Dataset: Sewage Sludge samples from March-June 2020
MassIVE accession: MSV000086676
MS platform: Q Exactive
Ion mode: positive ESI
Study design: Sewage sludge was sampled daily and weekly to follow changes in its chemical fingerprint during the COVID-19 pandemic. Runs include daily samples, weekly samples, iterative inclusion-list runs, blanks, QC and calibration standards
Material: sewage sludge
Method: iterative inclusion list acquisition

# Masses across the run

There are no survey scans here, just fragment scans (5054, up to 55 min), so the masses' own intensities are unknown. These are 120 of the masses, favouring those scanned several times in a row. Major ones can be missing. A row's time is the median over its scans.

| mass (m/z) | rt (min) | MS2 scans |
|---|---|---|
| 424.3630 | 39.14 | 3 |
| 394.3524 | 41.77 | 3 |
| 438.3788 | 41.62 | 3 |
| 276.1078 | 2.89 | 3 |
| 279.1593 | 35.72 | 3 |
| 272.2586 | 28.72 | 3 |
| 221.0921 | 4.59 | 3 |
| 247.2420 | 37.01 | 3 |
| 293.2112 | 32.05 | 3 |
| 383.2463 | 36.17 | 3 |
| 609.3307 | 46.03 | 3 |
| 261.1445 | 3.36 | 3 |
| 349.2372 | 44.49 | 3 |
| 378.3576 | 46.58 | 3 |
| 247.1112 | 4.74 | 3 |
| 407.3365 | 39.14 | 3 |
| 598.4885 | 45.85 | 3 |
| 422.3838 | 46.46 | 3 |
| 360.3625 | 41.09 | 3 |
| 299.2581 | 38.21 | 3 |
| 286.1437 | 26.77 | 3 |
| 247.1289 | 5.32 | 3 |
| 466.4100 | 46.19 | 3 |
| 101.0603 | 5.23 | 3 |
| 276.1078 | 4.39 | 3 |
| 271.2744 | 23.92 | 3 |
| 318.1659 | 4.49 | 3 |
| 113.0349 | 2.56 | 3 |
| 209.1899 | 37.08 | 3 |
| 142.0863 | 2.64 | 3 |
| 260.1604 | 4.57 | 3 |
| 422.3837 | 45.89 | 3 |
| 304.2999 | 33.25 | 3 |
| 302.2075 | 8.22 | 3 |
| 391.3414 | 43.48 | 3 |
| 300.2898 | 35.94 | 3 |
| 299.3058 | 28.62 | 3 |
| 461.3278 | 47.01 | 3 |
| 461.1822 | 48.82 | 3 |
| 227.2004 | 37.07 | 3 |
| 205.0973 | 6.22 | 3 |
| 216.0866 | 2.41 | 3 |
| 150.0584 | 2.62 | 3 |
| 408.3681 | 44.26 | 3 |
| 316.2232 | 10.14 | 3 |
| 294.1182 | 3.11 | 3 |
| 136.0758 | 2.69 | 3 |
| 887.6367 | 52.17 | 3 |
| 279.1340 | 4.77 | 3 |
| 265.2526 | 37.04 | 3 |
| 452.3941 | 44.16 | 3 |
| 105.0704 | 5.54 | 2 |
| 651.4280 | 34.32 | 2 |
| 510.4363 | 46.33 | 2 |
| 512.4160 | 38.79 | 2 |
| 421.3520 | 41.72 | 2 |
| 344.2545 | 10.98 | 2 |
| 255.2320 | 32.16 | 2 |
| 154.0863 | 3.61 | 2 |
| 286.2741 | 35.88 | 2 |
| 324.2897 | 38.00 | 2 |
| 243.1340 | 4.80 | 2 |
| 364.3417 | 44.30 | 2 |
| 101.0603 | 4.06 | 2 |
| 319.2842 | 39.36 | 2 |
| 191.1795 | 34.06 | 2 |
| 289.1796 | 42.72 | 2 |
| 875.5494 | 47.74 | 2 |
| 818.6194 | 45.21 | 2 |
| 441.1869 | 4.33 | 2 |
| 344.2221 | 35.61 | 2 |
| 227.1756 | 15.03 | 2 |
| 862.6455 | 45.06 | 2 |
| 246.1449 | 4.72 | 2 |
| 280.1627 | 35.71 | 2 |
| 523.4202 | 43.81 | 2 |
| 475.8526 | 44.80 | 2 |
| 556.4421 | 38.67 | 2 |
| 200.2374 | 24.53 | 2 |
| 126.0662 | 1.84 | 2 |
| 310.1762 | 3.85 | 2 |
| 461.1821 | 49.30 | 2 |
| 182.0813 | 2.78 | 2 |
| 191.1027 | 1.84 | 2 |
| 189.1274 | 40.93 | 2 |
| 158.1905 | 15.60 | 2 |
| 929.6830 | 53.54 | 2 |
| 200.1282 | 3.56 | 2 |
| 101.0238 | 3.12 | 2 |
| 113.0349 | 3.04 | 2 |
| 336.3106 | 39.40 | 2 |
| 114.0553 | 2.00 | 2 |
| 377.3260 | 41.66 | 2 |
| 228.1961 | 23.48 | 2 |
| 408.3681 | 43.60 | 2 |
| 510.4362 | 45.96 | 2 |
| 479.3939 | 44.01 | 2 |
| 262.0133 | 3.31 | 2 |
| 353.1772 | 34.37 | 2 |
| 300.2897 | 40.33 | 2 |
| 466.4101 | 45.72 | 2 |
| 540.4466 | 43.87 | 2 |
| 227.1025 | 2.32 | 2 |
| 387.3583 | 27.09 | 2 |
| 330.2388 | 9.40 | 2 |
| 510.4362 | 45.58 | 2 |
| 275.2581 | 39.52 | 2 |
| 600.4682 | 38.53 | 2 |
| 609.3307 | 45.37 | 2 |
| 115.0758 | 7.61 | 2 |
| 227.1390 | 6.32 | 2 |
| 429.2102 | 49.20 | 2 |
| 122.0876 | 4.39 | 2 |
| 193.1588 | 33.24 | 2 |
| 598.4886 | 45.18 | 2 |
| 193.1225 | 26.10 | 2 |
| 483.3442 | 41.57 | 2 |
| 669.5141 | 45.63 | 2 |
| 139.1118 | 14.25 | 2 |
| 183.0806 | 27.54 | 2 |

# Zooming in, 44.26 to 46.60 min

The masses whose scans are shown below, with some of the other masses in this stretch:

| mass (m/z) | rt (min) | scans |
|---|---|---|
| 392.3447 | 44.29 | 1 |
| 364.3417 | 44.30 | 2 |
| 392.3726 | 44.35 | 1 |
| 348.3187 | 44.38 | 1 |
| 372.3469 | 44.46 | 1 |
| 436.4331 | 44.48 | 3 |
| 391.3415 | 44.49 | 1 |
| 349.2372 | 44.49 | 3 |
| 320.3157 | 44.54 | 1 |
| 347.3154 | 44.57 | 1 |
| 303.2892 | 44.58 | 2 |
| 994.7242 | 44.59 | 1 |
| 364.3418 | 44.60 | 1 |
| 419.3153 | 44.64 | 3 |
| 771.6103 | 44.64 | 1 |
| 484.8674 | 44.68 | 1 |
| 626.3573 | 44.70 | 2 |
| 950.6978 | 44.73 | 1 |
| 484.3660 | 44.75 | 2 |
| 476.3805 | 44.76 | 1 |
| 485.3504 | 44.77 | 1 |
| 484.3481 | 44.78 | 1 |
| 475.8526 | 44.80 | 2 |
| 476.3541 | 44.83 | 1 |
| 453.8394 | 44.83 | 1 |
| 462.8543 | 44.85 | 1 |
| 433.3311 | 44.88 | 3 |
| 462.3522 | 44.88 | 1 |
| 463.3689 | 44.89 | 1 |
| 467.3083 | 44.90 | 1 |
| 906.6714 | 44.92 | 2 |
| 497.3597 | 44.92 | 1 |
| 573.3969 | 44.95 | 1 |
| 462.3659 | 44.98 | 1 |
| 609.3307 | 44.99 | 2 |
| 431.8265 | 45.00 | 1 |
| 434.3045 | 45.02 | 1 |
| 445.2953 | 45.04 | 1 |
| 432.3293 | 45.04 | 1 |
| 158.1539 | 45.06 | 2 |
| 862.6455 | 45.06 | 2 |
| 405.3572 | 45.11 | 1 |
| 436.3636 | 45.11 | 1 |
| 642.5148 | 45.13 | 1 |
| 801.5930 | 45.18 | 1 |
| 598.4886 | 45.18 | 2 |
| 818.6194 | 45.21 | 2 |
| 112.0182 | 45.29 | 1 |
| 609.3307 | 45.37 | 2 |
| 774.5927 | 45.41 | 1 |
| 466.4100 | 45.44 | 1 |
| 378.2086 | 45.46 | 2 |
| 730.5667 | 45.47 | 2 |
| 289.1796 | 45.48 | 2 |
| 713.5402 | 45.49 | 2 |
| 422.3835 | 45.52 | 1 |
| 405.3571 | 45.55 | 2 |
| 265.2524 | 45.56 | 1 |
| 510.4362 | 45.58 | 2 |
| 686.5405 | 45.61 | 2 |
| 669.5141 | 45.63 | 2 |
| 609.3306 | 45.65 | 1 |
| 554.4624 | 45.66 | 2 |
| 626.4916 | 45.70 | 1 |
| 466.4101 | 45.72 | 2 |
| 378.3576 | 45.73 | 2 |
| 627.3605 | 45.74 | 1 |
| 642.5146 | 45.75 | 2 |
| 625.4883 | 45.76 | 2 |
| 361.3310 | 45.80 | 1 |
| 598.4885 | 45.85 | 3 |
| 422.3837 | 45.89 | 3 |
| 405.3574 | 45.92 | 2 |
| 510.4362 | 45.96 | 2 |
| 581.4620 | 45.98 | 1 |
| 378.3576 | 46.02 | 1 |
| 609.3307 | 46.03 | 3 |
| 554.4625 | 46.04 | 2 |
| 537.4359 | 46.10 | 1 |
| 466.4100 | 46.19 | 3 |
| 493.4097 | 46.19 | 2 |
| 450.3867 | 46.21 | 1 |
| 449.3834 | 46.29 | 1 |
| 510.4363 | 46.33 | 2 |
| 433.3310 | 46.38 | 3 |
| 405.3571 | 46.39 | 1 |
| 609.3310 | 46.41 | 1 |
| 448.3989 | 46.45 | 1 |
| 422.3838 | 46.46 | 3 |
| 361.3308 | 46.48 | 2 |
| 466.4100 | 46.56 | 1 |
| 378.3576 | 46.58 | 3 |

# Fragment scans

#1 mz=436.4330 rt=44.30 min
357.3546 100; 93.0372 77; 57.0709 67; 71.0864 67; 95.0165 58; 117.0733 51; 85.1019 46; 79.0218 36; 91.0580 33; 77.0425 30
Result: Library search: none. Formula: undetermined. By mass alone: 85.1019 C6H13+, 71.0864 C5H11+.

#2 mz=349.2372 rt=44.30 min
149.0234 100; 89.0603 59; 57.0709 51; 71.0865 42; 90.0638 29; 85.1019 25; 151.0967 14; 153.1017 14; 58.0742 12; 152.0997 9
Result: [M+H]+ of C21H32O4; a weak lead is 2-tridecoxycarbonylbenzoic acid, CCCCCCCCCCCCCOC(=O)c1ccccc1C(=O)O or something close to it. Likely class: Benzene and substituted derivatives.
Structure candidates for C21H32O4 [M+H]+, most likely first: 2-tridecoxycarbonylbenzoic acid, CCCCCCCCCCCCCOC(=O)c1ccccc1C(=O)O 0.11 | 1-O-butyl 2-O-nonyl benzene-1,2-dicarboxylate, CCCCCCCCCOC(=O)c1ccccc1C(=O)OCCCC 0.03 | none of these 0.86
Peak formulas, by exact mass: 151.0967 C6H15O4+ | 149.0234 C8H5O3+ | 85.1019 C6H13+ | 71.0865 C5H11+ | 57.0709 C4H9+

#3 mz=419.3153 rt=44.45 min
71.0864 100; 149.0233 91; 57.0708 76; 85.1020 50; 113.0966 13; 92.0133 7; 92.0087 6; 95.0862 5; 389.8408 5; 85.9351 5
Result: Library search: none. Formula: undetermined. By mass alone: 113.0966 C7H13O+, 95.0862 C7H11+, 85.1020 C6H13+, 71.0864 C5H11+.

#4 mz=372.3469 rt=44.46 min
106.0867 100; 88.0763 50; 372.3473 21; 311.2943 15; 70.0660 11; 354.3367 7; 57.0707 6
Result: [M+H]+ of C22H45NO3; probably N,N-bis(2-hydroxyethyl)octadecanamide, CCCCCCCCCCCCCCCCCC(=O)N(CCO)CCO or a near isomer. Likely class: Fatty Acyls.
Peak formulas, by exact mass: 372.3473 C22H46NO3+ precursor | 106.0867 C4H12NO2+ | 88.0763 C4H10NO+ | 70.0660 C4H8N+ | 57.0707 C4H9+

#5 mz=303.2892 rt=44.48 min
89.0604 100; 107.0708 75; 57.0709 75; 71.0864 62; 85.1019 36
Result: [M+H]+ of C18H38O3; a weak lead is 2-(2-tetradecoxyethoxy)ethanol, CCCCCCCCCCCCCCOCCOCCO or something close to it. Likely class: Organooxygen compounds.
Peak formulas, by exact mass: 107.0708 C4H11O3+ | 85.1019 C6H13+ | 71.0864 C5H11+ | 57.0709 C4H9+

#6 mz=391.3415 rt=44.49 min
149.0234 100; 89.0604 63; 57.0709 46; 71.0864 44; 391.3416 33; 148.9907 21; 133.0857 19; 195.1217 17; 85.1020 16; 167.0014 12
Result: Likely formula C22H46O5 ([M+H]+, ion C22H47O5+).
Structure candidates for C22H46O5 [M+H]+, most likely first: 2-[2-[2-(2-tetradecoxyethoxy)ethoxy]ethoxy]ethanol, CCCCCCCCCCCCCCOCCOCCOCCOCCO 0.59 | none of these 0.41
Peak formulas, by exact mass: 391.3416 C22H47O5+ precursor | 85.1020 C6H13+ | 71.0864 C5H11+ | 57.0709 C4H9+

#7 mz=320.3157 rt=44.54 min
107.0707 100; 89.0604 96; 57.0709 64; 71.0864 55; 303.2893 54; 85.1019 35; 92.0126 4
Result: Elutes with scan 5, and the two masses fit one molecule, C18H38O3, as [M+H]+ there and [M+NH4]+ here. So this ion is probably C18H42NO3+.
Structure candidates for C18H38O3 [M+NH4]+, most likely first: 2-(2-tetradecoxyethoxy)ethanol, CCCCCCCCCCCCCCOCCOCCO 0.50 | none of these 0.50
Peak formulas, by exact mass: 107.0707 C4H11O3+ | 85.1019 C6H13+ | 71.0864 C5H11+ | 57.0709 C4H9+

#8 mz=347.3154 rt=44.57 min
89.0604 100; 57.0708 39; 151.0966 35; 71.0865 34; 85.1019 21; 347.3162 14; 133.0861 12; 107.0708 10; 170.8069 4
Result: [M+H]+ of C20H42O4; a weak lead is 2-[2-(2-tetradecoxyethoxy)ethoxy]ethanol, CCCCCCCCCCCCCCOCCOCCOCCO or something close to it. Likely class: Organooxygen compounds.
Peak formulas, by exact mass: 347.3162 C20H43O4+ precursor | 151.0966 C6H15O4+ | 107.0708 C4H11O3+ | 85.1019 C6H13+ | 71.0865 C5H11+ | 57.0708 C4H9+

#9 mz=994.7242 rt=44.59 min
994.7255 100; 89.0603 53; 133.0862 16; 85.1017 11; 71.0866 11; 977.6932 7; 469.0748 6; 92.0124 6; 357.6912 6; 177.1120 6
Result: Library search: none. Formula: undetermined. By mass alone: 133.0862 C6H13O3+, 89.0603 C4H9O2+, 85.1017 C6H13+.

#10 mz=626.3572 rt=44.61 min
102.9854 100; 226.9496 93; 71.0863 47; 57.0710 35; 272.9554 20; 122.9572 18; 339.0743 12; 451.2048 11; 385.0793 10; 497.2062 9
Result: Best ion formula, uncertain: C30H60NO6S3+.
Structure candidates for C30H56O6S3 [M+NH4]+, most likely first: CCCCC(CC)COC(=O)CSSC(SCC(=O)OCC(CC)CCCC)C(=O)OCC(CC)CCCC (in silico) 0.13 | none of these 0.87
Peak formulas, by exact mass: 122.9572 C2H3O2S2+ | 102.9854 C3H3O2S+ | 71.0863 C5H11+ | 57.0710 C4H9+

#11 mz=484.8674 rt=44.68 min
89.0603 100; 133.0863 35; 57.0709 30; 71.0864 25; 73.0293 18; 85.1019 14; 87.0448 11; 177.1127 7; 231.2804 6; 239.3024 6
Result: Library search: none. Formula: undetermined. By mass alone: 133.0863 C6H13O3+, 89.0603 C4H9O2+, 87.0448 C4H7O2+, 85.1019 C6H13+.

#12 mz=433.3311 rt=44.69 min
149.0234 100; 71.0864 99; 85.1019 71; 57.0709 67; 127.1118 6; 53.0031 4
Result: Likely formula C27H44O4 ([M+H]+, ion C27H45O4+). Likely class: Benzene and substituted derivatives.
Structure candidates for C27H44O4 [M+H]+, most likely first: CC(C)CCCCCCCOC(=O)c1ccccc1C(=O)OCCCCCCC(C)C 0.14 | 2-O-decyl 1-O-nonyl benzene-1,2-dicarboxylate, CCCCCCCCCCOC(=O)c1ccccc1C(=O)OCCCCCCCCC 0.09 | none of these 0.77
Peak formulas, by exact mass: 149.0234 C8H5O3+ | 127.1118 C8H15O+ | 85.1019 C6H13+ | 71.0864 C5H11+ | 57.0709 C4H9+ | 53.0031 C3HO+

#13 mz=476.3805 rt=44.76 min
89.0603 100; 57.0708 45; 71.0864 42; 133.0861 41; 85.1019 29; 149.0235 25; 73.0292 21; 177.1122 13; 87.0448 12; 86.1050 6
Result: Best ion formula, uncertain: C30H51O4+. The selected precursor is its M+1 isotope peak.

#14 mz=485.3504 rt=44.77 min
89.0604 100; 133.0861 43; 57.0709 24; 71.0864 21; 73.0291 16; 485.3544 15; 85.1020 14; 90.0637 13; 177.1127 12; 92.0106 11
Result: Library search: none. Formula: undetermined. By mass alone: 133.0861 C6H13O3+, 89.0604 C4H9O2+, 85.1020 C6H13+, 73.0291 C3H5O2+.

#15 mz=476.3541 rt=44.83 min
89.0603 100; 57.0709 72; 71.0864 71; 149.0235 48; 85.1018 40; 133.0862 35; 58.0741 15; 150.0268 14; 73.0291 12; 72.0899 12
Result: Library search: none. Formula: undetermined. By mass alone: 149.0235 C8H5O3+, 133.0862 C6H13O3+, 89.0603 C4H9O2+, 85.1018 C6H13+, 73.0291 C3H5O2+, 71.0864 C5H11+.

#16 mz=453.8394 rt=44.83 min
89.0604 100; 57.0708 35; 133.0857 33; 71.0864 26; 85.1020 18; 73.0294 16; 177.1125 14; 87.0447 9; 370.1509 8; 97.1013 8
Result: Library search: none. Formula: undetermined. By mass alone: 97.1013 C7H13+, 89.0604 C4H9O2+, 87.0447 C4H7O2+, 85.1020 C6H13+, 71.0864 C5H11+.

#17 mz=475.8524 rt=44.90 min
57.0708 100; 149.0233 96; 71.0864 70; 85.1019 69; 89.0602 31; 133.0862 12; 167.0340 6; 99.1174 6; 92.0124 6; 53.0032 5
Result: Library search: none. Formula: undetermined. By mass alone: 133.0862 C6H13O3+, 99.1174 C7H15+, 89.0602 C4H9O2+, 85.1019 C6H13+.

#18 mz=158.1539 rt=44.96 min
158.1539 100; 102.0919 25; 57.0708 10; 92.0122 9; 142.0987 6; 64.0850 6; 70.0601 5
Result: Likely formula C9H19NO ([M+H]+, ion C9H20NO+).
Structure candidates for C9H19NO [M+H]+, most likely first: N,N-dibutylformamide, CCCCN(C=O)CCCC 0.35 | N-tert-butyl-2,2-dimethylpropanamide, CC(C)(C)NC(=O)C(C)(C)C 0.05 | none of these 0.60
Peak formulas, by exact mass: 158.1539 C9H20NO+ precursor | 102.0919 C5H12NO+ loss of C4H8 | 57.0708 C4H9+

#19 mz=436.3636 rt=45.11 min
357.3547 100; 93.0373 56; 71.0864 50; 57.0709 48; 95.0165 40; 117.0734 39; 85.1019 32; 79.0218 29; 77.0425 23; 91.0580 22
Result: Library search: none. Formula: undetermined. By mass alone: 85.1019 C6H13+.

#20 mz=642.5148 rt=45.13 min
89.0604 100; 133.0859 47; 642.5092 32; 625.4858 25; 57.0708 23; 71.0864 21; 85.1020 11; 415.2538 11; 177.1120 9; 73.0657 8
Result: Likely formula C33H68O10 ([M+NH4]+, ion C33H72NO10+). Likely class: Organooxygen compounds.
Peak formulas, by exact mass: 177.1120 C8H17O4+ | 133.0859 C6H13O3+ | 89.0604 C4H9O2+ | 85.1020 C6H13+ | 73.0657 C4H9O+ | 71.0864 C5H11+ | 57.0708 C4H9+

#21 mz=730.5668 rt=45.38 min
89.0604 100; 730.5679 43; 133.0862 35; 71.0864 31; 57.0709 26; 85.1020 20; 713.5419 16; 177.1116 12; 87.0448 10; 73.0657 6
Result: [M+NH4]+ of C37H76O12; a weak lead is CCCCCCCCCCCCCCCOCCOCCOCCOCCOCCOCCOCCOCCOCCOCCOCCO or something close to it. Likely class: Organooxygen compounds.
Peak formulas, by exact mass: 730.5679 C37H80NO12+ precursor | 713.5419 C37H77O12+ loss of NH3 | 133.0862 C6H13O3+ | 89.0604 C4H9O2+ | 87.0448 C4H7O2+ | 85.1020 C6H13+ | 73.0657 C4H9O+ | 71.0864 C5H11+ | 57.0709 C4H9+

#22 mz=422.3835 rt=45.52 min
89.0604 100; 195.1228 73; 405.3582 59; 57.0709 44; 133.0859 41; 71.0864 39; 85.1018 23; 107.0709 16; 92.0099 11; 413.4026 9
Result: [M+NH4]+ of C23H48O5; probably 2-[2-[2-(2-pentadecoxyethoxy)ethoxy]ethoxy]ethanol, CCCCCCCCCCCCCCCOCCOCCOCCOCCO or a near isomer.
Peak formulas, by exact mass: 405.3582 C23H49O5+ loss of NH3 | 195.1228 C8H19O5+ | 107.0709 C4H11O3+ | 85.1018 C6H13+ | 71.0864 C5H11+ | 57.0709 C4H9+

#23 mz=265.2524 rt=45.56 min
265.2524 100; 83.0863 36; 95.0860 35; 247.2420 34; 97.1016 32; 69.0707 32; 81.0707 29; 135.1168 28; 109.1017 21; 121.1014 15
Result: Ion formula C18H33O+; adduct and structure open.
Peak formulas, by exact mass: 265.2524 C18H33O+ precursor | 135.1168 C10H15+ | 121.1014 C9H13+ | 109.1017 C8H13+ | 97.1016 C7H13+ | 95.0860 C7H11+ | 83.0863 C6H11+ | 81.0707 C6H9+ | 69.0707 C5H9+

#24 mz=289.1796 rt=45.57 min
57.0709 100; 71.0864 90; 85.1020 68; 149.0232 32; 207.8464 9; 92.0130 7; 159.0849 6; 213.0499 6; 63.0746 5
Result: Ion formula C18H25O3+; adduct and structure open. Another ion of the same compound would help confirm this.
Peak formulas, by exact mass: 149.0232 C8H5O3+ | 85.1020 C6H13+ | 71.0864 C5H11+ | 57.0709 C4H9+

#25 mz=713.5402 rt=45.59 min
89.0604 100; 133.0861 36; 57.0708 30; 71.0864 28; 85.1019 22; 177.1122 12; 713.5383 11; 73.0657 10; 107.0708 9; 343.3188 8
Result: This mass peaks at the same time as that of scan 21, and together they fit one molecule, C37H76O12, as [M+NH4]+ there and [M+H]+ here. The ion is then C37H77O12+.
Peak formulas, by exact mass: 713.5383 C37H77O12+ precursor | 177.1122 C8H17O4+ | 133.0861 C6H13O3+ | 107.0708 C4H11O3+ | 89.0604 C4H9O2+ | 85.1019 C6H13+ | 73.0657 C4H9O+ | 71.0864 C5H11+ | 57.0708 C4H9+

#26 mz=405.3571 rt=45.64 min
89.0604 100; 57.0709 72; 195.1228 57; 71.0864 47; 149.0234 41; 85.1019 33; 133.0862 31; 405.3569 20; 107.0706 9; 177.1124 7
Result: Appears at about the same time as scan 22, and together they fit one molecule, C23H48O5, as [M+NH4]+ there and [M+H]+ here. That would make the ion C23H49O5+.
Peak formulas, by exact mass: 405.3569 C23H49O5+ precursor | 195.1228 C8H19O5+ | 107.0706 C4H11O3+ | 85.1019 C6H13+ | 71.0864 C5H11+ | 57.0709 C4H9+

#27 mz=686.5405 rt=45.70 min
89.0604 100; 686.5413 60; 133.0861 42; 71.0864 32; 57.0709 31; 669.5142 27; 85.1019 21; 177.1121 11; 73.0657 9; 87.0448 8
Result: [M+NH4]+ of C35H72O11; a weak lead is CCCCCCCCCCCCCCCOCCOCCOCCOCCOCCOCCOCCOCCOCCOCCO or something close to it. Likely class: Organooxygen compounds.
Structure candidates for C35H72O11 [M+NH4]+, most likely first: CCCCCCCCCCCCCCCOCCOCCOCCOCCOCCOCCOCCOCCOCCOCCO 0.40 | none of these 0.60
Peak formulas, by exact mass: 686.5413 C35H76NO11+ precursor | 177.1121 C8H17O4+ | 133.0861 C6H13O3+ | 89.0604 C4H9O2+ | 87.0448 C4H7O2+ | 85.1019 C6H13+ | 73.0657 C4H9O+ | 71.0864 C5H11+ | 57.0709 C4H9+

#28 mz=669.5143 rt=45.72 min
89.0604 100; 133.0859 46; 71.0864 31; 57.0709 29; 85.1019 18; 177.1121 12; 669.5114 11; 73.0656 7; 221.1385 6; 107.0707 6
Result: Elutes with scan 27, and the two masses fit one molecule, C35H72O11, as [M+NH4]+ there and [M+H]+ here. That would make the ion C35H73O11+.
Peak formulas, by exact mass: 669.5114 C35H73O11+ precursor | 221.1385 C10H21O5+ | 177.1121 C8H17O4+ | 133.0859 C6H13O3+ | 107.0707 C4H11O3+ | 89.0604 C4H9O2+ | 85.1019 C6H13+ | 73.0656 C4H9O+ | 71.0864 C5H11+ | 57.0709 C4H9+

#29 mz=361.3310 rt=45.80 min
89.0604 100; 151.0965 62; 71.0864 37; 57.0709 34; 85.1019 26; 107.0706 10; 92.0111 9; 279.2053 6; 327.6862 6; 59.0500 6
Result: Likely formula C21H44O4 ([M+H]+, ion C21H45O4+). Likely class: Organooxygen compounds.
Structure candidates for C21H44O4 [M+H]+, most likely first: 2-[2-(2-pentadecoxyethoxy)ethoxy]ethanol, CCCCCCCCCCCCCCCOCCOCCOCCO 0.58 | none of these 0.42
Peak formulas, by exact mass: 151.0965 C6H15O4+ | 107.0706 C4H11O3+ | 85.1019 C6H13+ | 71.0864 C5H11+ | 59.0500 C3H7O+ | 57.0709 C4H9+

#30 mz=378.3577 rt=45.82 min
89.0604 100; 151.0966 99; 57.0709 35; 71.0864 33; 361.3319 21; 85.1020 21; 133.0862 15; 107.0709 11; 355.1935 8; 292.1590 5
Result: Comes out with scan 29, and together they fit one molecule, C21H44O4, as [M+H]+ there and [M+NH4]+ here. [M+NH4]+ of C21H44O4; a weak lead is 2-[2-(2-pentadecoxyethoxy)ethoxy]ethanol, CCCCCCCCCCCCCCCOCCOCCOCCO or something close to it.
Peak formulas, by exact mass: 361.3319 C21H45O4+ loss of NH3 | 151.0966 C6H15O4+ | 107.0709 C4H11O3+ | 85.1020 C6H13+ | 71.0864 C5H11+ | 57.0709 C4H9+

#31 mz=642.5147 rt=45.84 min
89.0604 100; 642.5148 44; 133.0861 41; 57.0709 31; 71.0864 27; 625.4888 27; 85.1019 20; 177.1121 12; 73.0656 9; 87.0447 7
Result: Likely formula C33H68O10 ([M+NH4]+, ion C33H72NO10+). Likely class: Organooxygen compounds.
Peak formulas, by exact mass: 642.5148 C33H72NO10+ precursor | 177.1121 C8H17O4+ | 133.0861 C6H13O3+ | 89.0604 C4H9O2+ | 87.0447 C4H7O2+ | 85.1019 C6H13+ | 73.0656 C4H9O+ | 71.0864 C5H11+ | 57.0709 C4H9+

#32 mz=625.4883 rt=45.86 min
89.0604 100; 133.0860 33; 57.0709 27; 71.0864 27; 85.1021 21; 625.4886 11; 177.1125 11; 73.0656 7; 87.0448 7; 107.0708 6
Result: Comes out with scan 31, and together they fit one molecule, C33H68O10, as [M+NH4]+ there and [M+H]+ here. That would make the ion C33H69O10+.
Peak formulas, by exact mass: 625.4886 C33H69O10+ precursor | 177.1125 C8H17O4+ | 133.0860 C6H13O3+ | 107.0708 C4H11O3+ | 89.0604 C4H9O2+ | 87.0448 C4H7O2+ | 85.1021 C6H13+ | 73.0656 C4H9O+ | 71.0864 C5H11+ | 57.0709 C4H9+

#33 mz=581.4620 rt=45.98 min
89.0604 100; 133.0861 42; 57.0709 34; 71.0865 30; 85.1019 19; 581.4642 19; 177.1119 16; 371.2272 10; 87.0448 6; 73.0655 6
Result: Likely formula C31H64O9 ([M+H]+, ion C31H65O9+). Likely class: Organooxygen compounds.
Structure candidates for C31H64O9 [M+H]+, most likely first: CCCCCCCCCCCCCCCOCCOCCOCCOCCOCCOCCOCCOCCO 0.46 | none of these 0.54
Peak formulas, by exact mass: 581.4642 C31H65O9+ precursor | 87.0448 C4H7O2+ | 85.1019 C6H13+ | 73.0655 C4H9O+ | 71.0865 C5H11+ | 57.0709 C4H9+

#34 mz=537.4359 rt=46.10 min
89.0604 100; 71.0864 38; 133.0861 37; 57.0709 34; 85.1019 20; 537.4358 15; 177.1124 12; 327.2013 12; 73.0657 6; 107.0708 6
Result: Likely formula C29H60O8 ([M+H]+, ion C29H61O8+).
Structure candidates for C29H60O8 [M+H]+, most likely first: CCCCCCCCCCCCCCCOCCOCCOCCOCCOCCOCCOCCO 0.47 | CC(C)CCCC(C)CCCC(C)CCOCCOCCOCCOCCOCCOCCOCCO 0.04 | none of these 0.49
Peak formulas, by exact mass: 537.4358 C29H61O8+ precursor | 107.0708 C4H11O3+ | 85.1019 C6H13+ | 73.0657 C4H9O+ | 71.0864 C5H11+ | 57.0709 C4H9+

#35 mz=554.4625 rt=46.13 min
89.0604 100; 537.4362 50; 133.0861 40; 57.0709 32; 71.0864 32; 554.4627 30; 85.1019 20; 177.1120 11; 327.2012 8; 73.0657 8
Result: Elutes with scan 34, and together they fit one molecule, C29H60O8, as [M+H]+ there and [M+NH4]+ here. [M+NH4]+ of C29H60O8; a weak lead is CCCCCCCCCCCCCCCOCCOCCOCCOCCOCCOCCOCCO or something close to it. Likely class: Organooxygen compounds.
Peak formulas, by exact mass: 554.4627 C29H64NO8+ precursor | 85.1019 C6H13+ | 73.0657 C4H9O+ | 71.0864 C5H11+ | 57.0709 C4H9+

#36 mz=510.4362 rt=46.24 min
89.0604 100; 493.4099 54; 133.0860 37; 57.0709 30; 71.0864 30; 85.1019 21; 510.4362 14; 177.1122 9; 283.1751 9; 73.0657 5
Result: Likely formula C27H56O7 ([M+NH4]+, ion C27H60NO7+). Likely class: Organooxygen compounds.
Structure candidates for C27H56O7 [M+NH4]+, most likely first: CCCCCCCCCCCCCCCOCCOCCOCCOCCOCCOCCO 0.57 | none of these 0.43
Peak formulas, by exact mass: 510.4362 C27H60NO7+ precursor | 85.1019 C6H13+ | 73.0657 C4H9O+ | 71.0864 C5H11+ | 57.0709 C4H9+

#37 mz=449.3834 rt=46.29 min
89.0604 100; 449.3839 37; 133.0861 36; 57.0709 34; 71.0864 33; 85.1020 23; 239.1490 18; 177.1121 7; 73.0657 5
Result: Likely formula C25H52O6 ([M+H]+, ion C25H53O6+).
Peak formulas, by exact mass: 449.3839 C25H53O6+ precursor | 239.1490 C10H23O6+ | 85.1020 C6H13+ | 73.0657 C4H9O+ | 71.0864 C5H11+ | 57.0709 C4H9+

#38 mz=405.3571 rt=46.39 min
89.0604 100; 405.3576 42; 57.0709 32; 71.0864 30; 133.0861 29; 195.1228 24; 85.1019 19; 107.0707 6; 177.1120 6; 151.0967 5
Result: Likely formula C23H48O5 ([M+H]+, ion C23H49O5+). Likely class: Organooxygen compounds.
Peak formulas, by exact mass: 405.3576 C23H49O5+ precursor | 195.1228 C8H19O5+ | 151.0967 C6H15O4+ | 107.0707 C4H11O3+ | 85.1019 C6H13+ | 71.0864 C5H11+ | 57.0709 C4H9+

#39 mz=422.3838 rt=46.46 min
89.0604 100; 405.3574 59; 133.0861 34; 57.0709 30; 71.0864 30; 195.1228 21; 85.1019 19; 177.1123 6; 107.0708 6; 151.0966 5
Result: Elutes with scan 38, and the two masses fit one molecule, C23H48O5, as [M+H]+ there and [M+NH4]+ here. [M+NH4]+ of C23H48O5; probably 2-[2-[2-(2-pentadecoxyethoxy)ethoxy]ethoxy]ethanol, CCCCCCCCCCCCCCCOCCOCCOCCOCCO or a near isomer. Likely class: Organooxygen compounds.
Peak formulas, by exact mass: 195.1228 C8H19O5+ | 151.0966 C6H15O4+ | 107.0708 C4H11O3+ | 85.1019 C6H13+ | 71.0864 C5H11+ | 57.0709 C4H9+

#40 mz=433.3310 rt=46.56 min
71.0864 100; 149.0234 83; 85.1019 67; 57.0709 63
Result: Likely formula C27H44O4 ([M+H]+, ion C27H45O4+). Likely class: Benzene and substituted derivatives.
Structure candidates for C27H44O4 [M+H]+, most likely first: CC(C)CCCCCCCOC(=O)c1ccccc1C(=O)OCCCCCCC(C)C 0.14 | 2-O-decyl 1-O-nonyl benzene-1,2-dicarboxylate, CCCCCCCCCCOC(=O)c1ccccc1C(=O)OCCCCCCCCC 0.09 | none of these 0.77
Peak formulas, by exact mass: 149.0234 C8H5O3+ | 85.1019 C6H13+ | 71.0864 C5H11+ | 57.0709 C4H9+

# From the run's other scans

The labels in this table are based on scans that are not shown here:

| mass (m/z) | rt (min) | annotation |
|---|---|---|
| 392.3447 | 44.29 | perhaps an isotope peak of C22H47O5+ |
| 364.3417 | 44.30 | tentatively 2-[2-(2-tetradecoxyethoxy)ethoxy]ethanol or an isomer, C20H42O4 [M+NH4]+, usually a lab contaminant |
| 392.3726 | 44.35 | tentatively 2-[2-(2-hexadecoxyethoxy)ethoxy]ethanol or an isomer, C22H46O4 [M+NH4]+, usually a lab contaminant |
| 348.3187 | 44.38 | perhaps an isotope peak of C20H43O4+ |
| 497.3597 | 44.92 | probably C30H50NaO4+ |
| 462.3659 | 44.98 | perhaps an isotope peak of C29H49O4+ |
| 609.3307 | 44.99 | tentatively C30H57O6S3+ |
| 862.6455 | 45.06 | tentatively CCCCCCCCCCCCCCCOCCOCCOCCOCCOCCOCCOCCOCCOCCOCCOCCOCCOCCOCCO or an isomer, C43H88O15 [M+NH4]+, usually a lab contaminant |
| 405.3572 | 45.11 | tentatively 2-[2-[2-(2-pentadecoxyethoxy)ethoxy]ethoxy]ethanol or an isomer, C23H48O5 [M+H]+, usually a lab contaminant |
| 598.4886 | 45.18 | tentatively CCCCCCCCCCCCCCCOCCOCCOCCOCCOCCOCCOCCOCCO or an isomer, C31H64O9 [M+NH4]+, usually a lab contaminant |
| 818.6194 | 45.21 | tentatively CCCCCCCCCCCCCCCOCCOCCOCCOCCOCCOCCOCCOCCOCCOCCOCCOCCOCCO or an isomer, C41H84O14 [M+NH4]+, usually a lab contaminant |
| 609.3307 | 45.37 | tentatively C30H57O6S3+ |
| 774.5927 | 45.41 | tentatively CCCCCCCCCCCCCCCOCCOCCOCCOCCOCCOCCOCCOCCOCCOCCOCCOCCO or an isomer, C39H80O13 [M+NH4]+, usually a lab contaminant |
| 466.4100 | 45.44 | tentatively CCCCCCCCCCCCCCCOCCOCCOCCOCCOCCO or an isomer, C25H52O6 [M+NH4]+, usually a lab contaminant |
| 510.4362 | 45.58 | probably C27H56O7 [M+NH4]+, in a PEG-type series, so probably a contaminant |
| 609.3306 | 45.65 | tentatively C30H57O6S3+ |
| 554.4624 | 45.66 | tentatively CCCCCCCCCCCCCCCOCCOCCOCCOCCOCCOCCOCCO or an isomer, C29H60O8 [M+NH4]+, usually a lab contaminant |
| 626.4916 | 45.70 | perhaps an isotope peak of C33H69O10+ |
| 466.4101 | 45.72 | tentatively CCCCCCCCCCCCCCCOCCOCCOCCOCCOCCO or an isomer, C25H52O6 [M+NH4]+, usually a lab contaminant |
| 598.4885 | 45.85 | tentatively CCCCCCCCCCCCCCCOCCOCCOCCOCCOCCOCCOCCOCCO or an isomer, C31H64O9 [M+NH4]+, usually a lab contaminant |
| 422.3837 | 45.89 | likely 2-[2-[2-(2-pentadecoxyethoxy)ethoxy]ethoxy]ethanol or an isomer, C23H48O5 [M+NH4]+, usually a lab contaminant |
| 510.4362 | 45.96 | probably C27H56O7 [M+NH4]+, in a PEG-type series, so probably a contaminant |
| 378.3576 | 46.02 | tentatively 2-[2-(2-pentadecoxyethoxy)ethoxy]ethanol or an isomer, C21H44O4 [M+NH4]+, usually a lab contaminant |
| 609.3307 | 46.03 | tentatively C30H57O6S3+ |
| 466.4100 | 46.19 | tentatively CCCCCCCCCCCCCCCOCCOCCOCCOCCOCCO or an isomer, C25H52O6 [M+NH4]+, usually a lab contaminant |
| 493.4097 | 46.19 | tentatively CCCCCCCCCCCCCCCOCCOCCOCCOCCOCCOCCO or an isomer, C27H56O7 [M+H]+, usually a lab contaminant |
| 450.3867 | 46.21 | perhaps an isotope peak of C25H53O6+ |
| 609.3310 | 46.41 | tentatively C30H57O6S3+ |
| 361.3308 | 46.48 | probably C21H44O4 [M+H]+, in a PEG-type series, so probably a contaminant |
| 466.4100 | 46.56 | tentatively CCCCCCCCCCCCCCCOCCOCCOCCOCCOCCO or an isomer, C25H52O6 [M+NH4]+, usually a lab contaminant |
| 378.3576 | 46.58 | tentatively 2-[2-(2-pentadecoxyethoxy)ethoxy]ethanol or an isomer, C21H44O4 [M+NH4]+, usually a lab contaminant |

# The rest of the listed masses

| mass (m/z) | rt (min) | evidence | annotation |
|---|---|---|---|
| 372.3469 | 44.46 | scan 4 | likely N,N-bis(2-hydroxyethyl)octadecanamide or an isomer, C22H45NO3 [M+H]+, usually a lab contaminant |
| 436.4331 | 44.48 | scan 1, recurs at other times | not assigned (perhaps background, or a peak's tail) |
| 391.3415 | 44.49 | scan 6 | probably C22H46O5 [M+H]+, in a PEG-type series, so probably a contaminant |
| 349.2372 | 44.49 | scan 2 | tentatively 2-tridecoxycarbonylbenzoic acid or an isomer, C21H32O4 [M+H]+, usually a lab contaminant |
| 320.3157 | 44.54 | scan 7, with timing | probably [M+NH4]+ of the molecule that gives 303.2892 (tentatively 2-(2-tetradecoxyethoxy)ethanol or an isomer), usually a lab contaminant |
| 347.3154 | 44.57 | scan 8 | tentatively 2-[2-(2-tetradecoxyethoxy)ethoxy]ethanol or an isomer, C20H42O4 [M+H]+, usually a lab contaminant |
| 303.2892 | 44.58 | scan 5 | tentatively 2-(2-tetradecoxyethoxy)ethanol or an isomer, C18H38O3 [M+H]+, usually a lab contaminant |
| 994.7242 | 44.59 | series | likely a PEG-type polymer or detergent, in a series 44.026 Da apart in neutral mass |
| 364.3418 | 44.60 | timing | probably [M+NH4]+ of the molecule that gives 347.3154 (tentatively 2-[2-(2-tetradecoxyethoxy)ethoxy]ethanol or an isomer), usually a lab contaminant |
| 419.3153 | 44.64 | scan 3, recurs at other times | not assigned (perhaps background, or a peak's tail) |
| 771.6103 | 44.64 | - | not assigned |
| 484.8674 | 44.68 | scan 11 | not assigned |
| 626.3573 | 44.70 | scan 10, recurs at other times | tentatively C30H60NO6S3+ (perhaps background, or a peak's tail) |
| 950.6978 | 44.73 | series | likely a PEG-type polymer or detergent, in a series 44.026 Da apart in neutral mass |
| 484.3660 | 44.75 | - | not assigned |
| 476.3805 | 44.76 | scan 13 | perhaps an isotope peak of C30H51O4+ |
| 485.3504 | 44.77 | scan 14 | not assigned |
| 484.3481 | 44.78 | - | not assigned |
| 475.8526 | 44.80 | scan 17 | not assigned |
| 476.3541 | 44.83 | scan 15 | not assigned |
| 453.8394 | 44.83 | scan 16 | not assigned |
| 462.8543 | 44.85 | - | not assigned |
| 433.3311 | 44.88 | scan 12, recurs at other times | probably C27H44O4 [M+H]+ (perhaps background, or a peak's tail) |
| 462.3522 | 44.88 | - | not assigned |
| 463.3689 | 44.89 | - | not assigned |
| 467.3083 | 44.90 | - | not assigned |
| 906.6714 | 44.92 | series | likely a PEG-type polymer or detergent, in a series 44.026 Da apart in neutral mass |
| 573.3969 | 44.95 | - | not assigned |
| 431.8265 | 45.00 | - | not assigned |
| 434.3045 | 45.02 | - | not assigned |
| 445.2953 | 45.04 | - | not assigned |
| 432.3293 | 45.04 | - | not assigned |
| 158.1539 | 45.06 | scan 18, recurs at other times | probably C9H19NO [M+H]+ (perhaps background, or a peak's tail) |
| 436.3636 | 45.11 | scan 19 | not assigned |
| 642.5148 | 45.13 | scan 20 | probably C33H68O10 [M+NH4]+, in a PEG-type series, so probably a contaminant |
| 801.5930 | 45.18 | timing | probably [M+H]+ of the molecule that gives 818.6194 (C41H84O14), usually a lab contaminant |
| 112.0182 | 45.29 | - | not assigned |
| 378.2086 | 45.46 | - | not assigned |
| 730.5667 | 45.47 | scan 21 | tentatively CCCCCCCCCCCCCCCOCCOCCOCCOCCOCCOCCOCCOCCOCCOCCOCCO or an isomer, C37H76O12 [M+NH4]+, usually a lab contaminant |
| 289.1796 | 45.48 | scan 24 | probably C18H25O3+ |
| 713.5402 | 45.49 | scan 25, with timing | probably [M+H]+ of the molecule that gives 730.5667 (C37H76O12), usually a lab contaminant |
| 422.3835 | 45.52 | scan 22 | likely 2-[2-[2-(2-pentadecoxyethoxy)ethoxy]ethoxy]ethanol or an isomer, C23H48O5 [M+NH4]+, usually a lab contaminant |
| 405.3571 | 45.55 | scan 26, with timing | probably [M+H]+ of the molecule that gives 422.3835 (C23H48O5), usually a lab contaminant |
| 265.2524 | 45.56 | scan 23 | C18H33O+ |
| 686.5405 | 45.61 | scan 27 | tentatively CCCCCCCCCCCCCCCOCCOCCOCCOCCOCCOCCOCCOCCOCCOCCO or an isomer, C35H72O11 [M+NH4]+, usually a lab contaminant |
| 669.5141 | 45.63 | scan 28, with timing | probably [M+H]+ of the molecule that gives 686.5405 (C35H72O11), usually a lab contaminant |
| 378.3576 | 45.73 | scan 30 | tentatively 2-[2-(2-pentadecoxyethoxy)ethoxy]ethanol or an isomer, C21H44O4 [M+NH4]+, usually a lab contaminant |
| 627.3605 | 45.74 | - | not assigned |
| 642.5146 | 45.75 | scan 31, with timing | probably [M+NH4]+ of the molecule that gives 625.4883 (C33H68O10), in a PEG-type series, so probably a contaminant |
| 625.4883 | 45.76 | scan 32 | probably C33H68O10 [M+H]+, in a PEG-type series, so probably a contaminant |
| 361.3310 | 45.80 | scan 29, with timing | probably [M+H]+ of the molecule that gives 378.3576 (tentatively 2-[2-(2-pentadecoxyethoxy)ethoxy]ethanol or an isomer), usually a lab contaminant |
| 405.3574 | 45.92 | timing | probably [M+H]+ of the molecule that gives 422.3837 (C23H48O5), usually a lab contaminant |
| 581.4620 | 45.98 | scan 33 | probably C31H64O9 [M+H]+, in a PEG-type series, so probably a contaminant |
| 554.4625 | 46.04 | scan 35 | tentatively CCCCCCCCCCCCCCCOCCOCCOCCOCCOCCOCCOCCO or an isomer, C29H60O8 [M+NH4]+, usually a lab contaminant |
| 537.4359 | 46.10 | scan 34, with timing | probably [M+H]+ of the molecule that gives 554.4625 (tentatively CCCCCCCCCCCCCCCOCCOCCOCCOCCOCCOCCOCCO or an isomer), usually a lab contaminant |
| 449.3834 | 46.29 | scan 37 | probably C25H52O6 [M+H]+, in a PEG-type series, so probably a contaminant |
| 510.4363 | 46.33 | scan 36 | probably C27H56O7 [M+NH4]+, in a PEG-type series, so probably a contaminant |
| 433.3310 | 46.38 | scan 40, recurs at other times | probably C27H44O4 [M+H]+ (perhaps background, or a peak's tail) |
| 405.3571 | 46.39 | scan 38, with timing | probably [M+H]+ of the molecule that gives 422.3838 (C23H48O5), usually a lab contaminant |
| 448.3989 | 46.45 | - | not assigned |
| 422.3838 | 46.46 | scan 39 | likely 2-[2-[2-(2-pentadecoxyethoxy)ethoxy]ethoxy]ethanol or an isomer, C23H48O5 [M+NH4]+, usually a lab contaminant |

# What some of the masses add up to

- At 44.57 min, 2 masses probably come from one molecule, tentatively 2-[2-(2-tetradecoxyethoxy)ethoxy]ethanol or an isomer (C20H42O4), usually a lab contaminant: 347.3154 [M+H]+ and 364.3418 [M+NH4]+.
- At 44.58 min, 2 masses probably come from one molecule, tentatively 2-(2-tetradecoxyethoxy)ethanol or an isomer (C18H38O3), usually a lab contaminant: 303.2892 [M+H]+ and 320.3157 [M+NH4]+.
- At 45.21 min, 2 masses probably come from one molecule, tentatively CCCCCCCCCCCCCCCOCCOCCOCCOCCOCCOCCOCCOCCOCCOCCOCCOCCOCCO or an isomer (C41H84O14), usually a lab contaminant: 818.6194 [M+NH4]+ and 801.5930 [M+H]+.
- At 45.47 min, 2 masses probably come from one molecule, tentatively CCCCCCCCCCCCCCCOCCOCCOCCOCCOCCOCCOCCOCCOCCOCCOCCO or an isomer (C37H76O12), usually a lab contaminant: 730.5667 [M+NH4]+ and 713.5402 [M+H]+.
- At 45.52 min, 2 masses probably come from one molecule, likely 2-[2-[2-(2-pentadecoxyethoxy)ethoxy]ethoxy]ethanol or an isomer (C23H48O5), usually a lab contaminant: 422.3835 [M+NH4]+ and 405.3571 [M+H]+.
- At 45.61 min, 2 masses probably come from one molecule, tentatively CCCCCCCCCCCCCCCOCCOCCOCCOCCOCCOCCOCCOCCOCCOCCO or an isomer (C35H72O11), usually a lab contaminant: 686.5405 [M+NH4]+ and 669.5141 [M+H]+.
- At 45.73 min, 2 masses probably come from one molecule, tentatively 2-[2-(2-pentadecoxyethoxy)ethoxy]ethanol or an isomer (C21H44O4), usually a lab contaminant: 378.3576 [M+NH4]+ and 361.3310 [M+H]+.
- At 45.76 min, 2 masses probably come from one molecule, C33H68O10, in a PEG-type series, so probably a contaminant: 625.4883 [M+H]+ and 642.5146 [M+NH4]+.
- At 45.89 min, 2 masses probably come from one molecule, likely 2-[2-[2-(2-pentadecoxyethoxy)ethoxy]ethoxy]ethanol or an isomer (C23H48O5), usually a lab contaminant: 422.3837 [M+NH4]+ and 405.3574 [M+H]+.
- At 46.04 min, 2 masses probably come from one molecule, tentatively CCCCCCCCCCCCCCCOCCOCCOCCOCCOCCOCCOCCO or an isomer (C29H60O8), usually a lab contaminant: 554.4625 [M+NH4]+ and 537.4359 [M+H]+.
- At 46.46 min, 2 masses probably come from one molecule, likely 2-[2-[2-(2-pentadecoxyethoxy)ethoxy]ethoxy]ethanol or an isomer (C23H48O5), usually a lab contaminant: 422.3838 [M+NH4]+ and 405.3571 [M+H]+.